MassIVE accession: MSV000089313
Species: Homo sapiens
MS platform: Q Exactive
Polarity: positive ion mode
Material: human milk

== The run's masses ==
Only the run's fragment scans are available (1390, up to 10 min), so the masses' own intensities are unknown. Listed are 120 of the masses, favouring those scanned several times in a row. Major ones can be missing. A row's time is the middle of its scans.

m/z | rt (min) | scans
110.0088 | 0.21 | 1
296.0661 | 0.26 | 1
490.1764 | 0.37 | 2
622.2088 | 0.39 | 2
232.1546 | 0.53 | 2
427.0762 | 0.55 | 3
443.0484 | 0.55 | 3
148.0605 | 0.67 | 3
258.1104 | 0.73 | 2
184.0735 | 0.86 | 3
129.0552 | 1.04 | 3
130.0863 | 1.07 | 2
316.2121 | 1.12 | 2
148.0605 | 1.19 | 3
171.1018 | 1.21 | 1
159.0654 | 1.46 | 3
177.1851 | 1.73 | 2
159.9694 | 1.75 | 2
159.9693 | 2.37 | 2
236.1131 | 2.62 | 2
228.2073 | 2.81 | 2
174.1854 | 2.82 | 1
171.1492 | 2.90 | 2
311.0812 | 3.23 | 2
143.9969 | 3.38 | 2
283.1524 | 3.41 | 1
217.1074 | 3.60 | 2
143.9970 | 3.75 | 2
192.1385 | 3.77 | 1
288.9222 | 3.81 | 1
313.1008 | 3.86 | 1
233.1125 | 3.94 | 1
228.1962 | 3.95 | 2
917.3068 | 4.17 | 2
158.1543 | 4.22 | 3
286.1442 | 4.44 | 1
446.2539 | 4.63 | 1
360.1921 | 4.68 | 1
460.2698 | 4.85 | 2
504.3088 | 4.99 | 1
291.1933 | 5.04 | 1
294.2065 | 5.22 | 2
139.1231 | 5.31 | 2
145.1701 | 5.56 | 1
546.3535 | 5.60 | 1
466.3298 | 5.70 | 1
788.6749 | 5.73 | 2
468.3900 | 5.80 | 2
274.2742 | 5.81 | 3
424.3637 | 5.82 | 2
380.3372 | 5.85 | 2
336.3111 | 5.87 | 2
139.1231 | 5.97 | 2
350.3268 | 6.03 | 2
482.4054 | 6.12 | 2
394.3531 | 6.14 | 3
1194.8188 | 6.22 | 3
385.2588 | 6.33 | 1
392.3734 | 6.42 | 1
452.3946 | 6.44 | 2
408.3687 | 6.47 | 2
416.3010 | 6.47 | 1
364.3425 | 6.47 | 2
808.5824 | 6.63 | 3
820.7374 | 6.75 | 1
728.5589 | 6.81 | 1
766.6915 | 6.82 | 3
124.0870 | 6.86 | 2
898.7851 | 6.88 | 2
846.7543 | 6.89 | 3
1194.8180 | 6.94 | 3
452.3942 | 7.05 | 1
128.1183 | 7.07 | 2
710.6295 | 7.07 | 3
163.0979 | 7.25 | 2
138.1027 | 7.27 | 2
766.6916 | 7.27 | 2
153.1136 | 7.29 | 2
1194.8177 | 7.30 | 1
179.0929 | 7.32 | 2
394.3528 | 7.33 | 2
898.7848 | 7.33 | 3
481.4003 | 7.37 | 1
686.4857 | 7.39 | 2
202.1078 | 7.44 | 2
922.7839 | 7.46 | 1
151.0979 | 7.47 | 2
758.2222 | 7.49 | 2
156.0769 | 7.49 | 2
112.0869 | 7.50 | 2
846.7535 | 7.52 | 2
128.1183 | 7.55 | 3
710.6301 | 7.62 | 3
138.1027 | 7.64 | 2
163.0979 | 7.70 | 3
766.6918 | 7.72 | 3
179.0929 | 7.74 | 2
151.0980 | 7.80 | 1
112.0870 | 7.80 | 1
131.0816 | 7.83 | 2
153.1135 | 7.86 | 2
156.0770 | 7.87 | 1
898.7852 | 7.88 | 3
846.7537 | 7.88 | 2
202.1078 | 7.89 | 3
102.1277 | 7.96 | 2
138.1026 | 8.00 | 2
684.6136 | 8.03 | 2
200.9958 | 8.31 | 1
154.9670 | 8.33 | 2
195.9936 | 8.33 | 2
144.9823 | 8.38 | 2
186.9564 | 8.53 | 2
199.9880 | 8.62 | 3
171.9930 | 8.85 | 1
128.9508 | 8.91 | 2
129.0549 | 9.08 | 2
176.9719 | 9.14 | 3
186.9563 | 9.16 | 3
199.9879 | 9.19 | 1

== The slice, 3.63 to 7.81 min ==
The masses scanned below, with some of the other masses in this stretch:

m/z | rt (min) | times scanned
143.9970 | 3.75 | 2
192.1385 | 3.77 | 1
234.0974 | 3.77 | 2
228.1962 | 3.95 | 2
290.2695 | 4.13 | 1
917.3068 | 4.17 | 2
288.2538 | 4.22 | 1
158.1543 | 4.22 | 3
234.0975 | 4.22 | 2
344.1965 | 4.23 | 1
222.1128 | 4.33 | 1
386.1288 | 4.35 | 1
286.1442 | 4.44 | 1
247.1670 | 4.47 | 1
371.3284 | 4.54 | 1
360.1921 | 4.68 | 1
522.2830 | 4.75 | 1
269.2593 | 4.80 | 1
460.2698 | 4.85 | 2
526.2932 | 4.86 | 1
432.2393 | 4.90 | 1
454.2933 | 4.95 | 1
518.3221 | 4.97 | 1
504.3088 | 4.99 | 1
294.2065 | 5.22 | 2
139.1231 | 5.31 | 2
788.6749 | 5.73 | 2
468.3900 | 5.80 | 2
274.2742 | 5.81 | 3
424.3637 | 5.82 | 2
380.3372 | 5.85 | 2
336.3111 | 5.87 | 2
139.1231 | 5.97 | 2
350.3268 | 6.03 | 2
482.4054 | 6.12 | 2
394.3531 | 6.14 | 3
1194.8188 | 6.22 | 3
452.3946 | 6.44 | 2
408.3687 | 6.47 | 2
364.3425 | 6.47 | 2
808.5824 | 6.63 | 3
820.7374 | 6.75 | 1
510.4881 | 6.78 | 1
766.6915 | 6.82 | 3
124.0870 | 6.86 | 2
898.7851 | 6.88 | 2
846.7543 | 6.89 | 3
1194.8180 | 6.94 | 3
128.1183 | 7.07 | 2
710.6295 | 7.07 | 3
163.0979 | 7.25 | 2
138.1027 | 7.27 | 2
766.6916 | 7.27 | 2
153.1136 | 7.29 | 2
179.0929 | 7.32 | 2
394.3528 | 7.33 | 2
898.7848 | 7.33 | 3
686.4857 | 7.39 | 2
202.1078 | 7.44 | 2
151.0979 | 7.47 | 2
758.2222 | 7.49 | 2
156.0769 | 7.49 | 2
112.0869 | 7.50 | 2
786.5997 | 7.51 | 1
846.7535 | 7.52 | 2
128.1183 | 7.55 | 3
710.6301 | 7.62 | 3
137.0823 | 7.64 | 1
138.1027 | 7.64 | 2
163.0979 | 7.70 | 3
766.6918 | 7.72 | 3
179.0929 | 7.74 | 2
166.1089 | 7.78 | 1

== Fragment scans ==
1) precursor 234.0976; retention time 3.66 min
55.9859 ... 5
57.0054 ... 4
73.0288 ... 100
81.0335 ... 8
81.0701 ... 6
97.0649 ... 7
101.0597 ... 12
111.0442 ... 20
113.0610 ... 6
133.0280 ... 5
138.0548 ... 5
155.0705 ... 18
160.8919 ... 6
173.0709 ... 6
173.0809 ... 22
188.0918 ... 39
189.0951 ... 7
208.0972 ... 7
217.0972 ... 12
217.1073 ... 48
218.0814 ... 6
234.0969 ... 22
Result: The ion is C9H16NO6+.
Peaks:
  73.0288 C3H5O2+ (loss of C6H11NO4)
  81.0335 C5H5O+ (loss of C4H11NO5)
  81.0701 C6H9+ (loss of C3H7NO6)
  97.0649 C6H9O+ (loss of C3H7NO5)
  101.0597 C5H9O2+ (loss of C4H7NO4)
  111.0442 C6H7O2+ (loss of C3H9NO4)
  133.0280 C8H5O2+
  138.0548 C7H8NO2+
  155.0705 C8H11O3+ (loss of CH5NO3)
  173.0809 C8H13O4+ (loss of CH3NO2)
  188.0918 C8H14NO4+ (loss of CH2O2)
  234.0969 C9H16NO6+ (precursor)
Ranked candidates for C9H15NO6 [M+H]+:
  2-[bis(2-formyloxyethyl)amino]ethyl formate, O=COCCN(CCOC=O)CCOC=O (17%)
  2-[(1-carboxy-2-methylpropyl)amino]butanedioic acid, CC(C)C(NC(CC(=O)O)C(=O)O)C(=O)O (4%)
  2-[[(1S)-1-carboxyethyl]amino]hexanedioic acid, CC(NC(CCCC(=O)O)C(=O)O)C(=O)O (3%)
  something else (76%)

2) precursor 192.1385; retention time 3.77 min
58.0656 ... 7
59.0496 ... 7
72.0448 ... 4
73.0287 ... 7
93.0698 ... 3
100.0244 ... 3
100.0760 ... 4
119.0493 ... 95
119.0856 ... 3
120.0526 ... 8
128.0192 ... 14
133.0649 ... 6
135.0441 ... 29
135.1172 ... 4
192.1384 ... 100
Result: The ion is C12H18NO+.
Peaks:
  58.0656 C3H8N+ (loss of C9H10O)
  59.0496 C3H7O+ (loss of C9H11N)
  100.0760 C5H10NO+ (loss of C7H8)
  119.0493 C8H7O+ (loss of C4H11N)
  133.0649 C9H9O+ (loss of C3H9N)
  135.1172 C10H15+ (loss of C2H3NO)
  192.1384 C12H18NO+ (precursor)

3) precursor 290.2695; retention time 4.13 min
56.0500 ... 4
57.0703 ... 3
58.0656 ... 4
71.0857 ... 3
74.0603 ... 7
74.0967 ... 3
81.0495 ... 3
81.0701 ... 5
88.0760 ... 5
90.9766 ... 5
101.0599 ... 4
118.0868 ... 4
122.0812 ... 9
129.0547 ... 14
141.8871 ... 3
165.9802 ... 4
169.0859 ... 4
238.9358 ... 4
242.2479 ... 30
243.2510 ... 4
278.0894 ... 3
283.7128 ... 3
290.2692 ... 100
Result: The ion is C16H36NO3+.
Peaks:
  56.0500 C3H6N+
  57.0703 C4H9+
  58.0656 C3H8N+
  71.0857 C5H11+
  74.0603 C3H8NO+
  74.0967 C4H12N+
  81.0701 C6H9+
  88.0760 C4H10NO+
  101.0599 C5H9O2+
  118.0868 C5H12NO2+ (loss of C11H24O)
  122.0812 C4H12NO3+ (loss of C12H24)
  242.2479 C15H32NO+ (loss of CH4O2)
  290.2692 C16H36NO3+ (precursor)

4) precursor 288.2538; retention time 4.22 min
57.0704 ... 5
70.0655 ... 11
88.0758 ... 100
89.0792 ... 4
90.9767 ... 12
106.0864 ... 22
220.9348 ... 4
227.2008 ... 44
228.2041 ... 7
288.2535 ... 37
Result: [M+H]+ of Lauryl diethanolamide (C16H33NO3); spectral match. CCCCCCCCCCCC(=O)N(CCO)CCO Chain isomers are possible.
Peaks:
  57.0704 C4H9+
  70.0655 C4H8N+
  88.0758 C4H10NO+
  106.0864 C4H12NO2+ (loss of C12H22O)
  227.2008 C14H27O2+ (loss of C2H7NO)
  288.2535 C16H34NO3+ (precursor)

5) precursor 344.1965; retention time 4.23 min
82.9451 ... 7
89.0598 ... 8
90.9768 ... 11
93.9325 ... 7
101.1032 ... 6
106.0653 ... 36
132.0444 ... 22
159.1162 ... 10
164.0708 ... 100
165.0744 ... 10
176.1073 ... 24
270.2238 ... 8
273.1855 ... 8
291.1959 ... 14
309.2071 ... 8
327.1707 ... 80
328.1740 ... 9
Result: Likely formula C19H22N2O3 ([M+NH4]+, ion C19H26N3O3+).
Peaks:
  106.0653 C7H8N+
  132.0444 C8H6NO+
  159.1162 C12H15+ (loss of C7H11N3O3)
  164.0708 C9H10NO2+ (loss of C10H16N2O)
  176.1073 C11H14NO+ (loss of C8H12N2O2)
  273.1855 C18H25O2+ (loss of CHN3O)
  327.1707 C19H23N2O3+ (loss of NH3)
Ranked candidates for C19H22N2O3 [M+NH4]+:
  COC(=O)Nc1ccc(Cc2ccc(NC(=O)C(C)C)cc2)cc1 (47%)
  CCCC(=O)Nc1ccc(Cc2ccc(NC(=O)OC)cc2)cc1 (in silico) (4%)
  something else (49%)

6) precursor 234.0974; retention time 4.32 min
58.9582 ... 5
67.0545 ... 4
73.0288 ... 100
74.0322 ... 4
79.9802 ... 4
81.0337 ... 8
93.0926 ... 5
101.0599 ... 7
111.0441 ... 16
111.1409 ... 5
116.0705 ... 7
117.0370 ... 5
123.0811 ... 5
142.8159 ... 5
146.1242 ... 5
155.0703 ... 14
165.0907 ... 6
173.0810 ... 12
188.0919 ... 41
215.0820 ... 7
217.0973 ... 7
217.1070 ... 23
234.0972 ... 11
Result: The ion is C9H16NO6+.
Peaks:
  73.0288 C3H5O2+ (loss of C6H11NO4)
  81.0337 C5H5O+ (loss of C4H11NO5)
  101.0599 C5H9O2+ (loss of C4H7NO4)
  111.0441 C6H7O2+ (loss of C3H9NO4)
  116.0705 C5H10NO2+ (loss of C4H6O4)
  123.0811 C8H11O+ (loss of CH5NO5)
  155.0703 C8H11O3+ (loss of CH5NO3)
  173.0810 C8H13O4+ (loss of CH3NO2)
  188.0919 C8H14NO4+ (loss of CH2O2)
  234.0972 C9H16NO6+ (precursor)
Ranked candidates for C9H15NO6 [M+H]+:
  2-[bis(2-formyloxyethyl)amino]ethyl formate, O=COCCN(CCOC=O)CCOC=O (17%)
  2-[(1-carboxy-2-methylpropyl)amino]butanedioic acid, CC(C)C(NC(CC(=O)O)C(=O)O)C(=O)O (4%)
  2-[[(1S)-1-carboxyethyl]amino]hexanedioic acid, CC(NC(CCCC(=O)O)C(=O)O)C(=O)O (3%)
  something else (76%)

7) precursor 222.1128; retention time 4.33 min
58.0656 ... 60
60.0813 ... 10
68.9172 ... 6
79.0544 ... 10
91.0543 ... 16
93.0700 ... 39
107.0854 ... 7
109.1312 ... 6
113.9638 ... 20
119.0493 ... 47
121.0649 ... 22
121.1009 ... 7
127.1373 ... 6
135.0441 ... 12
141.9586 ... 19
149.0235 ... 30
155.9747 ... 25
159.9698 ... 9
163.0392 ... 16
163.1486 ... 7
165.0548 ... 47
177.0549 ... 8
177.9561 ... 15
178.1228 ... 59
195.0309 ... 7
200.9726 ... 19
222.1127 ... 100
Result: The ion is C12H16NO3+.
Peaks:
  58.0656 C3H8N+ (loss of C9H8O3)
  60.0813 C3H10N+ (loss of C9H6O3)
  79.0544 C6H7+ (loss of C6H9NO3)
  91.0543 C7H7+ (loss of C5H9NO3)
  93.0700 C7H9+ (loss of C5H7NO3)
  107.0854 C8H11+ (loss of C4H5NO3)
  119.0493 C8H7O+ (loss of C4H9NO2)
  121.0649 C8H9O+ (loss of C4H7NO2)
  121.1009 C9H13+ (loss of C3H3NO3)
  135.0441 C8H7O2+ (loss of C4H9NO)
  149.0235 C8H5O3+ (loss of C4H11N)
  163.0392 C9H7O3+ (loss of C3H9N)
  165.0548 C9H9O3+ (loss of C3H7N)
  177.0549 C10H9O3+ (loss of C2H7N)
  178.1228 C11H16NO+ (loss of CO2)
  222.1127 C12H16NO3+ (precursor)

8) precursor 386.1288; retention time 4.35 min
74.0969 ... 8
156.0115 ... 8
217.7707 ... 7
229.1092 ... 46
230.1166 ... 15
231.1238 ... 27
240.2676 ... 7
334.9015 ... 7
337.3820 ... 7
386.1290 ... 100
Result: Likely formula C18H19N5O3S ([M+H]+, ion C18H20N5O3S+). Likely class: Benzene and substituted derivatives.
Peaks:
  74.0969 C4H12N+
  156.0115 C6H6NO2S+
  229.1092 C12H13N4O+ (loss of C6H7NO2S)
  230.1166 C12H14N4O+•
  231.1238 C12H15N4O+ (loss of C6H5NO2S)
  386.1290 C18H20N5O3S+ (precursor)
Ranked candidates for C18H19N5O3S [M+H]+:
  Nc1ccc(S(=O)(=O)Nc2nc3ccccc3nc2N2CCOCC2)cc1 (11%)
  something else (89%)

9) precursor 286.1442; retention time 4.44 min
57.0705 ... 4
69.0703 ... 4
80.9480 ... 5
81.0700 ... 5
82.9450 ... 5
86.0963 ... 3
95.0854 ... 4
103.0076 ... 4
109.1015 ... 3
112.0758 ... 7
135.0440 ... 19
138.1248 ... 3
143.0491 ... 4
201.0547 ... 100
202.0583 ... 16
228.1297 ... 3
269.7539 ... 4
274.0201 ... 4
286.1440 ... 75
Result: The ion is C17H20NO3+.
Peaks:
  57.0705 C4H9+
  69.0703 C5H9+
  81.0700 C6H9+
  112.0758 C6H10NO+ (loss of C11H10O2)
  135.0440 C8H7O2+ (loss of C9H13NO)
  201.0547 C12H9O3+ (loss of C5H11N)
  286.1440 C17H20NO3+ (precursor)

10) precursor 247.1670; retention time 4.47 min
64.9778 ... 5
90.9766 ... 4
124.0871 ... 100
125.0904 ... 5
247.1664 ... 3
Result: The ion is C12H19N6+.
Peaks:
  124.0871 C6H10N3+ (loss of C6H9N3)
  247.1664 C12H19N6+ (precursor)

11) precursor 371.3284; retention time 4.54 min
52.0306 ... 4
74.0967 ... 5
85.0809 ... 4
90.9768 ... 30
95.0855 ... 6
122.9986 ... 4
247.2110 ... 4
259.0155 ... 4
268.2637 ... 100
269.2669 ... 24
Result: The ion is C21H43N2O3+.
Peaks:
  74.0967 C4H12N+
  95.0855 C7H11+
  268.2637 C17H34NO+ (loss of C4H9NO2)

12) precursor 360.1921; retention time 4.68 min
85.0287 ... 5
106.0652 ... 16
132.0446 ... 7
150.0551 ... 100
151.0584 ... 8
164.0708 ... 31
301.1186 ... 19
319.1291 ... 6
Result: Likely formula C19H22N2O4 ([M+NH4]+, ion C19H26N3O4+).
Peaks:
  85.0287 C4H5O2+
  106.0652 C7H8N+
  132.0446 C8H6NO+
  150.0551 C8H8NO2+
  164.0708 C9H10NO2+ (loss of C10H16N2O2)
  301.1186 C16H17N2O4+ (loss of C3H9N)
Ranked candidates for C19H22N2O4 [M+NH4]+:
  COC(=O)Nc1ccc(Cc2ccc(NC(=O)OC(C)C)cc2)cc1 (in silico) (21%)
  CCCOC(=O)Nc1ccc(Cc2ccc(NC(=O)OC)cc2)cc1 (5%)
  something else (74%)

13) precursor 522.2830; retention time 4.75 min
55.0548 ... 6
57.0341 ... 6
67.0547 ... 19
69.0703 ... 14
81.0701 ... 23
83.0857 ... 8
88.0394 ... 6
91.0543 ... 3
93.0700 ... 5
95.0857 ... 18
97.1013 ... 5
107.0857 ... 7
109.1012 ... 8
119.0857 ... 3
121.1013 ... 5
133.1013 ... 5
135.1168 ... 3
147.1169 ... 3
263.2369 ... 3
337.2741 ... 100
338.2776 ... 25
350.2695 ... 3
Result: The ion is C24H45NO9P+. Likely class: Glycerophospholipids.
Peaks:
  55.0548 C4H7+
  57.0341 C3H5O+
  67.0547 C5H7+
  69.0703 C5H9+
  81.0701 C6H9+
  83.0857 C6H11+
  88.0394 C3H6NO2+
  93.0700 C7H9+
  95.0857 C7H11+
  97.1013 C7H13+
  107.0857 C8H11+
  109.1012 C8H13+
  121.1013 C9H13+
  133.1013 C10H13+
  337.2741 C21H37O3+ (loss of C3H8NO6P)

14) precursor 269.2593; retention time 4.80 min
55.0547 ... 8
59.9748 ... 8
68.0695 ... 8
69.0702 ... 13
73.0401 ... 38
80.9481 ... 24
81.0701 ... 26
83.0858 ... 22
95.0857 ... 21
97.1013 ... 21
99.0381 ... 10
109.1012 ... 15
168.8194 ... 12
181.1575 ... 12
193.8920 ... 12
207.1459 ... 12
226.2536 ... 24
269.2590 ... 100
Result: The ion is C16H33N2O+.
Peaks:
  55.0547 C4H7+
  69.0702 C5H9+
  73.0401 C2H5N2O+ (loss of C14H28)
  81.0701 C6H9+ (loss of C10H24N2O)
  83.0858 C6H11+ (loss of C10H22N2O)
  95.0857 C7H11+ (loss of C9H22N2O)
  97.1013 C7H13+ (loss of C9H20N2O)
  109.1012 C8H13+ (loss of C8H20N2O)
  226.2536 C15H32N+ (loss of HNCO)
  269.2590 C16H33N2O+ (precursor)

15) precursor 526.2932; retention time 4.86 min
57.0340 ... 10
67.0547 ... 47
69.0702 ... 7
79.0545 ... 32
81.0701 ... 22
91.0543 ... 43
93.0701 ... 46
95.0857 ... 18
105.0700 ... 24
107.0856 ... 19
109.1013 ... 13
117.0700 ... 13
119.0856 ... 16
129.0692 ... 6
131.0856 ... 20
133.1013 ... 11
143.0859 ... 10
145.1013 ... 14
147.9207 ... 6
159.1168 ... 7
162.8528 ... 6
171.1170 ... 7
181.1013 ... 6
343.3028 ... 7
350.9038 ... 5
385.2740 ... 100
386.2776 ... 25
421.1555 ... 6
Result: Fragments are those of a lysophosphatidylethanolamine. Mass fits LPE 22:6, C27H44NO7P, as [M+H]+.
Peaks:
  57.0340 C3H5O+
  67.0547 C5H7+
  69.0702 C5H9+
  79.0545 C6H7+
  81.0701 C6H9+
  91.0543 C7H7+
  93.0701 C7H9+
  95.0857 C7H11+
  105.0700 C8H9+
  107.0856 C8H11+
  109.1013 C8H13+
  117.0700 C9H9+
  119.0856 C9H11+
  129.0692 C10H9+
  131.0856 C10H11+
  133.1013 C10H13+
  143.0859 C11H11+
  145.1013 C11H13+
  159.1168 C12H15+
  171.1170 C13H15+
  181.1013 C14H13+
  385.2740 C25H37O3+ (loss of C2H8NO4P)

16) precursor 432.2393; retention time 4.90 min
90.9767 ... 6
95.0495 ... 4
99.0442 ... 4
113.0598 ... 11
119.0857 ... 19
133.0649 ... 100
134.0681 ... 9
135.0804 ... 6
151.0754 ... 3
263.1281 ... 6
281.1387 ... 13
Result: Likely formula C24H30O6 ([M+NH4]+, ion C24H34NO6+).
Peaks:
  113.0598 C6H9O2+
  119.0857 C9H11+
  133.0649 C9H9O+
  135.0804 C9H11O+
  263.1281 C15H19O4+ (loss of C9H15NO2)
  281.1387 C15H21O5+ (loss of C9H13NO)
Ranked candidates for C24H30O6 [M+NH4]+:
  Dimethyldibenzylidene sorbitol, Cc1ccc(C2OC3COC(c4ccc(C)c(C)c4)OC3C(C(O)CO)O2)cc1C (22%)
  Cc1ccc(C2OCC(C(O)C(O)C3COC(c4ccc(C)c(C)c4)O3)O2)cc1C (7%)
  CCc1ccc(C2OC3COC(c4ccc(CC)cc4)OC3C(C(O)CO)O2)cc1 (6%)
  Cc1cc(C)cc(C2OC3COC(c4cc(C)cc(C)c4)OC3C(C(O)CO)O2)c1 (5%)
  something else (60%)

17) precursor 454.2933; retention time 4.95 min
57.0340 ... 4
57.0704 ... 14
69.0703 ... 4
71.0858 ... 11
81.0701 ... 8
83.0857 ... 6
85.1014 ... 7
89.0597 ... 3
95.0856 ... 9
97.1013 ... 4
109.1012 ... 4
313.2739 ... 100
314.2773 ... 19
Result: Level 3: LPE 16:0 | C21H44NO7P | [M+H]+.
Peaks:
  57.0704 C4H9+
  71.0858 C5H11+
  81.0701 C6H9+
  83.0857 C6H11+
  85.1014 C6H13+
  95.0856 C7H11+
  313.2739 C19H37O3+ (loss of C2H8NO4P)

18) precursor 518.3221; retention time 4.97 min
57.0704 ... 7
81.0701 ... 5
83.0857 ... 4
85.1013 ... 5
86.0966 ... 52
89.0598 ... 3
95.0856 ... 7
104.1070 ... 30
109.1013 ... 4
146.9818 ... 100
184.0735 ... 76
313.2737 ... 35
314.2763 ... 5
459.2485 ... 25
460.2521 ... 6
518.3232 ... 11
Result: Tentative: LPC 16:0 (C24H50NO7P, [M+Na]+).
Peaks:
  57.0704 C4H9+
  81.0701 C6H9+
  83.0857 C6H11+
  85.1013 C6H13+
  86.0966 C5H12N+
  95.0856 C7H11+
  104.1070 C5H14NO+
  109.1013 C8H13+
  146.9818 C2H5NaO4P+
  313.2737 C19H37O3+
  459.2485 C21H41NaO7P+ (loss of C3H9N)
  518.3232 C24H50NNaO7P+ (precursor)

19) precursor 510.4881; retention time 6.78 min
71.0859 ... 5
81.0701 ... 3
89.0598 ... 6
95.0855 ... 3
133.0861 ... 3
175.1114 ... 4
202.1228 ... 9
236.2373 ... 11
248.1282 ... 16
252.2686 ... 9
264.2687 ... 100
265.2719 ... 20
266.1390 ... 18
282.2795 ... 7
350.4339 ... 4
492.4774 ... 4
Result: The fragments point to ceramide: Cer 18:1;O2/14:0, C32H63NO3, [M+H]+.
Peaks:
  71.0859 C5H11+
  236.2373 C16H30N+
  252.2686 C17H34N+
  264.2687 C18H34N+
  282.2795 C18H36NO+
  492.4774 C32H62NO2+ (loss of H2O)

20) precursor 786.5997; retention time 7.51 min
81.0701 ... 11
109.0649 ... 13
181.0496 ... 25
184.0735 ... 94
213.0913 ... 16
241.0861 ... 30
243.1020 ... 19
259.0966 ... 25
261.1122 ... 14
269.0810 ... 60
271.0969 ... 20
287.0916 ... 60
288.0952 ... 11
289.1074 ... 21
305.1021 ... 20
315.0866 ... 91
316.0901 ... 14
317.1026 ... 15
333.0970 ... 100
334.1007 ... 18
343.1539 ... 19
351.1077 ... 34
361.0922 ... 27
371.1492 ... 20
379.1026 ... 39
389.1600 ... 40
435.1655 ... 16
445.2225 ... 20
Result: Fragments are those of a phosphatidylcholine. Mass fits PC 36:2, C44H84NO8P, as [M+H]+.
Peaks:
  81.0701 C6H9+
  109.0649 C7H9O+
  181.0496 C9H9O4+
  184.0735 C5H15NO4P+
  213.0913 C14H13O2+
  241.0861 C15H13O3+
  243.1020 C15H15O3+
  259.0966 C15H15O4+
  261.1122 C15H17O4+
  269.0810 C16H13O4+
  271.0969 C16H15O4+
  287.0916 C16H15O5+
  289.1074 C16H17O5+
  343.1539 C20H23O5+
  445.2225 C21H36NO7P+•

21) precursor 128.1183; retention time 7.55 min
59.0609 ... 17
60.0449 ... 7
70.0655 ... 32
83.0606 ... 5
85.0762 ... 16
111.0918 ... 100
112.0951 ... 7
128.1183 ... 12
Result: The ion is C6H14N3+.
Peaks:
  59.0609 C2H7N2+ (loss of C4H7N)
  70.0655 C4H8N+ (loss of C2H6N2)
  83.0606 C4H7N2+ (loss of C2H7N)
  85.0762 C4H9N2+ (loss of C2H5N)
  111.0918 C6H11N2+ (loss of NH3)
  128.1183 C6H14N3+ (precursor)
Ranked candidates for C6H13N3 [M+H]+:
  2-(2-methyl-4,5-dihydroimidazol-1-yl)ethanamine, CC1=NCCN1CCN (10%)
  something else (90%)

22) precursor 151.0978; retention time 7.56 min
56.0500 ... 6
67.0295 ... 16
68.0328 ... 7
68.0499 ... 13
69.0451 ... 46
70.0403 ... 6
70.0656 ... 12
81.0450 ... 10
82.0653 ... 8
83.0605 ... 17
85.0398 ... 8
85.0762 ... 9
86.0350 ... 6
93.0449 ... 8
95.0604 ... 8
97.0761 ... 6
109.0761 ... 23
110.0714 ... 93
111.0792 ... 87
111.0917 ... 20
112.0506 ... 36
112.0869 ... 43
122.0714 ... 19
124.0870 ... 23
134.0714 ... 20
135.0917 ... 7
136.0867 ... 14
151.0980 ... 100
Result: The ion is C7H11N4+.
Peaks:
  56.0500 C3H6N+ (loss of C4H5N3)
  67.0295 C3H3N2+ (loss of C4H8N2)
  68.0499 C4H6N+ (loss of C3H5N3)
  69.0451 C3H5N2+ (loss of C4H6N2)
  70.0656 C4H8N+ (loss of C3H3N3)
  81.0450 C4H5N2+ (loss of C3H6N2)
  82.0653 C5H8N+ (loss of C2H3N3)
  83.0605 C4H7N2+ (loss of C3H4N2)
  85.0762 C4H9N2+ (loss of C3H2N2)
  93.0449 C5H5N2+ (loss of C2H6N2)
  95.0604 C5H7N2+ (loss of C2H4N2)
  97.0761 C5H9N2+ (loss of C2H2N2)
  109.0761 C6H9N2+ (loss of CH2N2)
  110.0714 C5H8N3+ (loss of C2H3N)
  111.0917 C6H11N2+ (loss of CN2)
  112.0869 C5H10N3+ (loss of C2HN)
  122.0714 C6H8N3+ (loss of CH3N)
  124.0870 C6H10N3+ (loss of HCN)
  134.0714 C7H8N3+ (loss of NH3)
  151.0980 C7H11N4+ (precursor)

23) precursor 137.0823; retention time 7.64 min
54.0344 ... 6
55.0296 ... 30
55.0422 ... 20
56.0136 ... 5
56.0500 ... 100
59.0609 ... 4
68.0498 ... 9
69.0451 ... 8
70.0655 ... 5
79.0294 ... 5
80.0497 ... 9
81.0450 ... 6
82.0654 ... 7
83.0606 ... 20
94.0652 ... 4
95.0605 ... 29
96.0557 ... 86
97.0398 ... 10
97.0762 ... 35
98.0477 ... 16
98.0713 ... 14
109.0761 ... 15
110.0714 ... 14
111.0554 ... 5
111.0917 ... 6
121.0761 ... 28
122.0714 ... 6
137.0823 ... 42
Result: The ion is C6H9N4+.
Peaks:
  54.0344 C3H4N+ (loss of C3H5N3)
  55.0296 C2H3N2+ (loss of C4H6N2)
  56.0500 C3H6N+ (loss of C3H3N3)
  59.0609 C2H7N2+ (loss of C4H2N2)
  68.0498 C4H6N+ (loss of C2H3N3)
  69.0451 C3H5N2+ (loss of C3H4N2)
  70.0655 C4H8N+ (loss of C2HN3)
  79.0294 C4H3N2+ (loss of C2H6N2)
  80.0497 C5H6N+ (loss of CH3N3)
  81.0450 C4H5N2+ (loss of C2H4N2)
  82.0654 C5H8N+ (loss of CHN3)
  83.0606 C4H7N2+ (loss of C2H2N2)
  95.0605 C5H7N2+ (loss of CH2N2)
  96.0557 C4H6N3+ (loss of C2H3N)
  97.0762 C5H9N2+ (loss of CN2)
  98.0713 C4H8N3+ (loss of C2HN)
  110.0714 C5H8N3+ (loss of HCN)
  137.0823 C6H9N4+ (precursor)

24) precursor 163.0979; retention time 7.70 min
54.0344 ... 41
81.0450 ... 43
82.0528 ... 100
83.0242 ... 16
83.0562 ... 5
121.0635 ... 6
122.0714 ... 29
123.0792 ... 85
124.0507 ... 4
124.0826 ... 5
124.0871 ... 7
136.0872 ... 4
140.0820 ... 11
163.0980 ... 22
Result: The ion is C8H11N4+.
Peaks:
  54.0344 C3H4N+ (loss of C5H7N3)
  81.0450 C4H5N2+ (loss of C4H6N2)
  122.0714 C6H8N3+ (loss of C2H3N)
  123.0792 C6H9N3+•
  124.0871 C6H10N3+ (loss of C2HN)
  136.0872 C7H10N3+ (loss of HCN)
  163.0980 C8H11N4+ (precursor)

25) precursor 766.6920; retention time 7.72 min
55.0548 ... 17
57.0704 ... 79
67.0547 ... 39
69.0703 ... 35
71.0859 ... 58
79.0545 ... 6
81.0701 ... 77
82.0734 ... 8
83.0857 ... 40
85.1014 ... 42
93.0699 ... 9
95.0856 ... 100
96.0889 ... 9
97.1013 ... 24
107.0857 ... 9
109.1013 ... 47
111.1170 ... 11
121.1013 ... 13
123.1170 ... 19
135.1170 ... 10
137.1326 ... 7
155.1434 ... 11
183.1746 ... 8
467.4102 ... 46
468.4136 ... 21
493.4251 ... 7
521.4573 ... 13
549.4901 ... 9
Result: Level 3: TG 44:1 | C47H88O6 | [M+NH4]+.
Peaks:
  55.0548 C4H7+
  57.0704 C4H9+
  67.0547 C5H7+
  69.0703 C5H9+
  71.0859 C5H11+
  79.0545 C6H7+
  81.0701 C6H9+
  83.0857 C6H11+
  85.1014 C6H13+
  93.0699 C7H9+
  95.0856 C7H11+
  97.1013 C7H13+
  107.0857 C8H11+
  109.1013 C8H13+
  111.1170 C8H15+
  121.1013 C9H13+
  123.1170 C9H15+
  135.1170 C10H15+
  137.1326 C10H17+
  155.1434 C10H19O+
  183.1746 C12H23O+
  467.4102 C29H55O4+
  493.4251 C31H57O4+
  521.4573 C33H61O4+
  549.4901 C35H65O4+

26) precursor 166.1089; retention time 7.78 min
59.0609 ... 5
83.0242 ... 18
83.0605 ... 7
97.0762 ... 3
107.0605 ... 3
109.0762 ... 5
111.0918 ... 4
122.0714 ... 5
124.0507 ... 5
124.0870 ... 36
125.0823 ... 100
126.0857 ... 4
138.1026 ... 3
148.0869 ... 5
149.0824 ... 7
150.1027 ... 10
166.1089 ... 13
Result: The ion is C7H12N5+.
Peaks:
  59.0609 C2H7N2+ (loss of C5H5N3)
  83.0605 C4H7N2+ (loss of C3H5N3)
  109.0762 C6H9N2+ (loss of CH3N3)
  111.0918 C6H11N2+ (loss of CHN3)
  122.0714 C6H8N3+ (loss of CH4N2)
  124.0870 C6H10N3+ (loss of CH2N2)
  125.0823 C5H9N4+ (loss of C2H3N)
  149.0824 C7H9N4+ (loss of NH3)
  166.1089 C7H12N5+ (precursor)

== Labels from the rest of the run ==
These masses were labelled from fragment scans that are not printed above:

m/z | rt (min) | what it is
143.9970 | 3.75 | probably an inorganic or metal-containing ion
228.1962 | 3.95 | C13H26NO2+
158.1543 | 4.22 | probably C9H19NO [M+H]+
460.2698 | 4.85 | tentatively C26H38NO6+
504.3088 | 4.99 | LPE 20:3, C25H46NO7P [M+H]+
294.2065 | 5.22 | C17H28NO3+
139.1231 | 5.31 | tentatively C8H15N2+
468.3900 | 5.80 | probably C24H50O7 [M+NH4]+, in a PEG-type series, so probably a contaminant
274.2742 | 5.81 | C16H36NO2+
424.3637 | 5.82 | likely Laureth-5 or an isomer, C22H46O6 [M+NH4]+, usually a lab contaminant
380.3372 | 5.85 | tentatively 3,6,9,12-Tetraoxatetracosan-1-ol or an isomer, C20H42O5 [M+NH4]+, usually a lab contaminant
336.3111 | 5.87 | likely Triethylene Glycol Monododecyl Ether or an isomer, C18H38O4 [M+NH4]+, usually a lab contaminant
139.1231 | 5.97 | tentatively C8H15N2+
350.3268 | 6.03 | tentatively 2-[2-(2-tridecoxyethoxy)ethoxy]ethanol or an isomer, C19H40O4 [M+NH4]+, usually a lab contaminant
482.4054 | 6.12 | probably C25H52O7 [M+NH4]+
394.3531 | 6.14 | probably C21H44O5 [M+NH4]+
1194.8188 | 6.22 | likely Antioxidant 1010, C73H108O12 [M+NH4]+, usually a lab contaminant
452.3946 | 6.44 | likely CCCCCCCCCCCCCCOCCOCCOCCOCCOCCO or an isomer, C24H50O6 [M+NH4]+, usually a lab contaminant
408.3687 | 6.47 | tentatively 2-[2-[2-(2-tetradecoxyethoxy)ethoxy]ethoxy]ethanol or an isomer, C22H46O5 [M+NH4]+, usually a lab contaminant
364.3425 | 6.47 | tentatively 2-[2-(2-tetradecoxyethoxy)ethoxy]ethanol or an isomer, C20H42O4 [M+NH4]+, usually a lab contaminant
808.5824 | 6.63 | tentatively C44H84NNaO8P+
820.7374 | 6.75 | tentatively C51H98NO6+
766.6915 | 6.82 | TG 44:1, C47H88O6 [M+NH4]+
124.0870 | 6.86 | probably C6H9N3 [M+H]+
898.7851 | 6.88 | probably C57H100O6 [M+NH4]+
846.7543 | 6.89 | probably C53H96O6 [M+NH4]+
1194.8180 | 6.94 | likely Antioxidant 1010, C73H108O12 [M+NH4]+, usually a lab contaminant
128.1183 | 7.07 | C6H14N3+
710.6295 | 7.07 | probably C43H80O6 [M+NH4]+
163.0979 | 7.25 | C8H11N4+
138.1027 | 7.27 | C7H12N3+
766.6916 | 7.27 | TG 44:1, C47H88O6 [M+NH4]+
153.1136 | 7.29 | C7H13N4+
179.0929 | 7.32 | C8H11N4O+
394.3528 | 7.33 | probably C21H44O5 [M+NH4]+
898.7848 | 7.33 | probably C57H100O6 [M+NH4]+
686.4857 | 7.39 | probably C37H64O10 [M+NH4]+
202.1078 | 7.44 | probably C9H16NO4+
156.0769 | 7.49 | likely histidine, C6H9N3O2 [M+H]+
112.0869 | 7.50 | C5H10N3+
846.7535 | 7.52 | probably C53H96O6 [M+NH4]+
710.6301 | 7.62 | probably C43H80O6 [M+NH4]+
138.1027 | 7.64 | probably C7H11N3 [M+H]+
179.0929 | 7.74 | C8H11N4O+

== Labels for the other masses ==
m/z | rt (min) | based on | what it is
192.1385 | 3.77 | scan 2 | C12H18NO+
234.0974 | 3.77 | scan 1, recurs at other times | C9H16NO6+ (perhaps background, or a peak's tail)
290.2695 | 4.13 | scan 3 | C16H36NO3+
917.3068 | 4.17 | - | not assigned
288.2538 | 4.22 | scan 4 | putatively Lauryl diethanolamide or an isomer, C16H33NO3 [M+H]+, usually a lab contaminant
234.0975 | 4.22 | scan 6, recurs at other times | C9H16NO6+ (perhaps background, or a peak's tail)
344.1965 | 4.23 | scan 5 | probably C19H22N2O3 [M+NH4]+
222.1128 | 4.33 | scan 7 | C12H16NO3+
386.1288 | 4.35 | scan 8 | probably C18H19N5O3S [M+H]+
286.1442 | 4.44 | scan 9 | C17H20NO3+
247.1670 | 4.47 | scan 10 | C12H19N6+
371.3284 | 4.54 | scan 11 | C21H43N2O3+
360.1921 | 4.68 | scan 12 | probably C19H22N2O4 [M+NH4]+
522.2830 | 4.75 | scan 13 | C24H45NO9P+
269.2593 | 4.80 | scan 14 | C16H33N2O+
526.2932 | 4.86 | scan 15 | LPE 22:6, C27H44NO7P [M+H]+
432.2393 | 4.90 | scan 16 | probably C24H30O6 [M+NH4]+
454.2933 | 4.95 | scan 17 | LPE 16:0, C21H44NO7P [M+H]+
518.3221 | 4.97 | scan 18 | tentatively LPC 16:0 or an isomer, C24H50NO7P [M+Na]+
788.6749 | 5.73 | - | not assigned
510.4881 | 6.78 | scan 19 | Cer 18:1;O2/14:0, C32H63NO3 [M+H]+
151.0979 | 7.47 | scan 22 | C7H11N4+
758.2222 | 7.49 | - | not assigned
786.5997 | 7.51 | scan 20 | PC 36:2, C44H84NO8P [M+H]+
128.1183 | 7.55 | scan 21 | C6H14N3+
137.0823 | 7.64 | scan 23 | C6H9N4+
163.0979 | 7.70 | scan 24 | C8H11N4+
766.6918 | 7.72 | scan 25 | TG 44:1, C47H88O6 [M+NH4]+
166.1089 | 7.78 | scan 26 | C7H12N5+